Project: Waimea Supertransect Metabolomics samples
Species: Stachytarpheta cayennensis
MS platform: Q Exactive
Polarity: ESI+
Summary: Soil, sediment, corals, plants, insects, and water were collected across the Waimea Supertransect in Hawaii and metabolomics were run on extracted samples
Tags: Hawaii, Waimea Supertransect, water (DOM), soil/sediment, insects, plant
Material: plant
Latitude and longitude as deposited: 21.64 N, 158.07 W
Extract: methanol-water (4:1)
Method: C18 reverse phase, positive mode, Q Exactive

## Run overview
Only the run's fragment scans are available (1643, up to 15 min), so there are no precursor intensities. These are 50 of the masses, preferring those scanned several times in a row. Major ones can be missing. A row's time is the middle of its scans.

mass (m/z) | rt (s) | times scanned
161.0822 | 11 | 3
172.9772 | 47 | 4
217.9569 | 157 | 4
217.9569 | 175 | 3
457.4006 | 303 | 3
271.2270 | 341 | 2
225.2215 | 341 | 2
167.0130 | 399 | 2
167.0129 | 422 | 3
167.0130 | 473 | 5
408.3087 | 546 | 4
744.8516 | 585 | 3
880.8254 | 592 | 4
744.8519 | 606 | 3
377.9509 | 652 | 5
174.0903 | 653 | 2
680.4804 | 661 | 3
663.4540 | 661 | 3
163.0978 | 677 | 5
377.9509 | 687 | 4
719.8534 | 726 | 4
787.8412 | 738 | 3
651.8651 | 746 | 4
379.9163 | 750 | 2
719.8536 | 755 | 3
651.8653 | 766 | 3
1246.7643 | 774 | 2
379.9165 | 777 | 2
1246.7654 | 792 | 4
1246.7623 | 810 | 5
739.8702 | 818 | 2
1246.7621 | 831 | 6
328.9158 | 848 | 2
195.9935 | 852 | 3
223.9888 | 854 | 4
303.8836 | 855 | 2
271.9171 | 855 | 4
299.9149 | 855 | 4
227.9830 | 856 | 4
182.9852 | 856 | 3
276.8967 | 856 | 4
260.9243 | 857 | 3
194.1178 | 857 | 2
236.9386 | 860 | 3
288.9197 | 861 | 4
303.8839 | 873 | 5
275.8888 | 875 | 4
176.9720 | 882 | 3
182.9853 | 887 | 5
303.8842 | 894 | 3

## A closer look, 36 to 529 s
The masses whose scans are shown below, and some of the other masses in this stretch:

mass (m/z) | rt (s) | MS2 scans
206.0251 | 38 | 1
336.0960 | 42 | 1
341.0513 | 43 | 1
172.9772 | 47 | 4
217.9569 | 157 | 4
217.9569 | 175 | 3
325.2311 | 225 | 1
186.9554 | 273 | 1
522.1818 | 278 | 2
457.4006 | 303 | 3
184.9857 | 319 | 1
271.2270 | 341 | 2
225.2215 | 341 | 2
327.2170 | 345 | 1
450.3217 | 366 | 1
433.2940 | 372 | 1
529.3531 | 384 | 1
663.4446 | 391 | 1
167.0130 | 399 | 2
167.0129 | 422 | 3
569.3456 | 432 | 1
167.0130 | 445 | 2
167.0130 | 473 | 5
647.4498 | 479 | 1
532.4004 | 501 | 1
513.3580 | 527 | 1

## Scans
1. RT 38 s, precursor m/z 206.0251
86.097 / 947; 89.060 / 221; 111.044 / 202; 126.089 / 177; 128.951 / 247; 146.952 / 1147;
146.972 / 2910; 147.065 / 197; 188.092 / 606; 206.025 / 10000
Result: Reads as inorganic or metal-containing ion.

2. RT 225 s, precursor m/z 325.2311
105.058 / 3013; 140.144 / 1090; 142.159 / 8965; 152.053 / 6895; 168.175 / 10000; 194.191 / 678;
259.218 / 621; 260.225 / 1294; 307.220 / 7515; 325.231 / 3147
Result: Tentative formulas, best first: C18H33N2OS+ 0.37. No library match.

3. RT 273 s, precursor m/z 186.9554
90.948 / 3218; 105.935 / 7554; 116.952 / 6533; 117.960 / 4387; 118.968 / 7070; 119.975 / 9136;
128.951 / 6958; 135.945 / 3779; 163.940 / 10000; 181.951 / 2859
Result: Reads as inorganic or metal-containing ion.

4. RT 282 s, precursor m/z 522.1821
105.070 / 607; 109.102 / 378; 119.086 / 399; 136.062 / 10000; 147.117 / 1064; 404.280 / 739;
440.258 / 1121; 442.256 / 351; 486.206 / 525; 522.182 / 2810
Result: Formula: undetermined. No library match.

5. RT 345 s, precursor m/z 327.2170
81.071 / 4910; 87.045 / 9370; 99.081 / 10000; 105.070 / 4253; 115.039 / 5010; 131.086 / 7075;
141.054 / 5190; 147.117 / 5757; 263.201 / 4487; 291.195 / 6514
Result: Best ion formula, uncertain: C18H31O5+.
Fragment ions: m/z 81.071 C6H9+; m/z 87.045 C4H7O2+; m/z 99.081 C6H11O+; m/z 105.070 C8H9+; m/z 115.039 C5H7O3+; m/z 131.086 C10H11+; m/z 141.054 C7H9O3+ (C11H22O2 lost); m/z 147.117 C11H15+ (C7H16O5 lost); m/z 263.201 C17H27O2+ (CH2O2 + H2O lost); m/z 291.195 C18H27O3+ (2 H2O lost)

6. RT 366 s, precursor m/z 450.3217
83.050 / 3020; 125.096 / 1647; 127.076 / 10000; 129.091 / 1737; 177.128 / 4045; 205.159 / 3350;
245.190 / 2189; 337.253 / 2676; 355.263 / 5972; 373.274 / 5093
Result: C26H44NO5+; most likely C26H40O5 as [M+NH4]+. No structure assigned.
Fragment ions: m/z 83.050 C5H7O+; m/z 125.096 C8H13O+; m/z 127.076 C7H11O2+; m/z 129.091 C7H13O2+; m/z 177.128 C12H17O+; m/z 205.159 C14H21O+; m/z 245.190 C17H25O+; m/z 337.253 C24H33O+; m/z 373.274 C24H37O3+ (C2H7NO2 lost)

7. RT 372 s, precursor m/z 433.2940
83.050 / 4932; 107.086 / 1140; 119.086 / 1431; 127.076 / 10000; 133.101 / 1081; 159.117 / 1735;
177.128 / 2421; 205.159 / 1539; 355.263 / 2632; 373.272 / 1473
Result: The ion is C26H41O5+.
Fragment ions: m/z 83.050 C5H7O+; m/z 107.086 C8H11+; m/z 119.086 C9H11+; m/z 127.076 C7H11O2+; m/z 133.101 C10H13+; m/z 159.117 C12H15+; m/z 177.128 C12H17O+; m/z 205.159 C14H21O+; m/z 355.263 C24H35O2+ (C2H6O3 lost)

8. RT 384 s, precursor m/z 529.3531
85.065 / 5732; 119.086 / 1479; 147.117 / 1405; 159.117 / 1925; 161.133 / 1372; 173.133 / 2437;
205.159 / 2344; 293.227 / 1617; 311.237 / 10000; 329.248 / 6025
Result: The ion is C32H49O6+.
Fragment ions: m/z 85.065 C5H9O+; m/z 119.086 C9H11+; m/z 147.117 C11H15+; m/z 159.117 C12H15+; m/z 161.133 C12H17+; m/z 173.133 C13H17+; m/z 205.159 C14H21O+; m/z 293.227 C22H29+; m/z 311.237 C22H31O+; m/z 329.248 C22H33O2+

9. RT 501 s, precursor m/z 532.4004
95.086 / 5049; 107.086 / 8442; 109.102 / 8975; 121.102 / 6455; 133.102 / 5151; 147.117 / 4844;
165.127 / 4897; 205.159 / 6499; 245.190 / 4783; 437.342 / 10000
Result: Tentative: Alisol B 23-acetate (C32H50O5, [M+NH4]+), CC(=O)OC(CC(C)C1=C2CC(O)C3C4(C)CCC(=O)C(C)(C)C4CCC3(C)C2(C)CC1)C1OC1(C)C, or a close isomer.
Fragment ions: m/z 95.086 C7H11+; m/z 107.086 C8H11+; m/z 109.102 C8H13+; m/z 121.102 C9H13+; m/z 133.102 C10H13+; m/z 147.117 C11H15+; m/z 205.159 C14H21O+; m/z 437.342 C30H45O2+

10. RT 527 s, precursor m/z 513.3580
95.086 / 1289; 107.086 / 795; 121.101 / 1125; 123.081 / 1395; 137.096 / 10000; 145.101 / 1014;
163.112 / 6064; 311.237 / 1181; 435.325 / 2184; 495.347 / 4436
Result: The ion is C32H49O5+.
Fragment ions: m/z 95.086 C7H11+; m/z 107.086 C8H11+; m/z 121.101 C9H13+; m/z 123.081 C8H11O+; m/z 137.096 C9H13O+; m/z 145.101 C11H13+; m/z 163.112 C11H15O+; m/z 311.237 C22H31O+; m/z 495.347 C32H47O4+ (H2O lost)

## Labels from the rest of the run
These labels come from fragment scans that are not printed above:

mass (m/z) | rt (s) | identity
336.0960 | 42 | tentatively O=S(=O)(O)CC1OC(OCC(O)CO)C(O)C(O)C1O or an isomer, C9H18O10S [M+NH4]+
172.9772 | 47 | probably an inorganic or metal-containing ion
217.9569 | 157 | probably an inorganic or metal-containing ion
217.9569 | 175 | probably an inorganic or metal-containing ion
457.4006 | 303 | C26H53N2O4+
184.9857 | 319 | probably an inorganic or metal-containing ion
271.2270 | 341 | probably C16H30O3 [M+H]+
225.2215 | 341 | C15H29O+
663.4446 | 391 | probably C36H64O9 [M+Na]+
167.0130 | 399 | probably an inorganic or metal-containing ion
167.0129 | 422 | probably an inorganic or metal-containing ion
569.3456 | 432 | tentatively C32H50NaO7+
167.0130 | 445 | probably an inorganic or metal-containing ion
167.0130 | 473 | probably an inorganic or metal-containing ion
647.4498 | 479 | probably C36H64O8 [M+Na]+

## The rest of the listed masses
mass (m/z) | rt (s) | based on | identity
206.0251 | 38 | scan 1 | probably an inorganic or metal-containing ion
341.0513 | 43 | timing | probably [M+Na]+ of the molecule that gives 336.0960 (tentatively O=S(=O)(O)CC1OC(OCC(O)CO)C(O)C(O)C1O or an isomer)
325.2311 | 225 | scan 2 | no label
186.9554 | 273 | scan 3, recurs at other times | probably an inorganic or metal-containing ion (perhaps background, or a peak's tail)
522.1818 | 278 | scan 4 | no label
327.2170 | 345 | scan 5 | tentatively C18H31O5+
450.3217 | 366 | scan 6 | probably C26H40O5 [M+NH4]+
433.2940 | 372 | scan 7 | C26H41O5+
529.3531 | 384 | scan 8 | C32H49O6+
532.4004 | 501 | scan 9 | tentatively Alisol B 23-acetate or an isomer, C32H50O5 [M+NH4]+
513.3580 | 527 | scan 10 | C32H49O5+

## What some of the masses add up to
- At 42 s, 2 masses probably come from one molecule, tentatively O=S(=O)(O)CC1OC(OCC(O)CO)C(O)C(O)C1O or an isomer (C9H18O10S): 336.0960 [M+NH4]+ and 341.0513 [M+Na]+.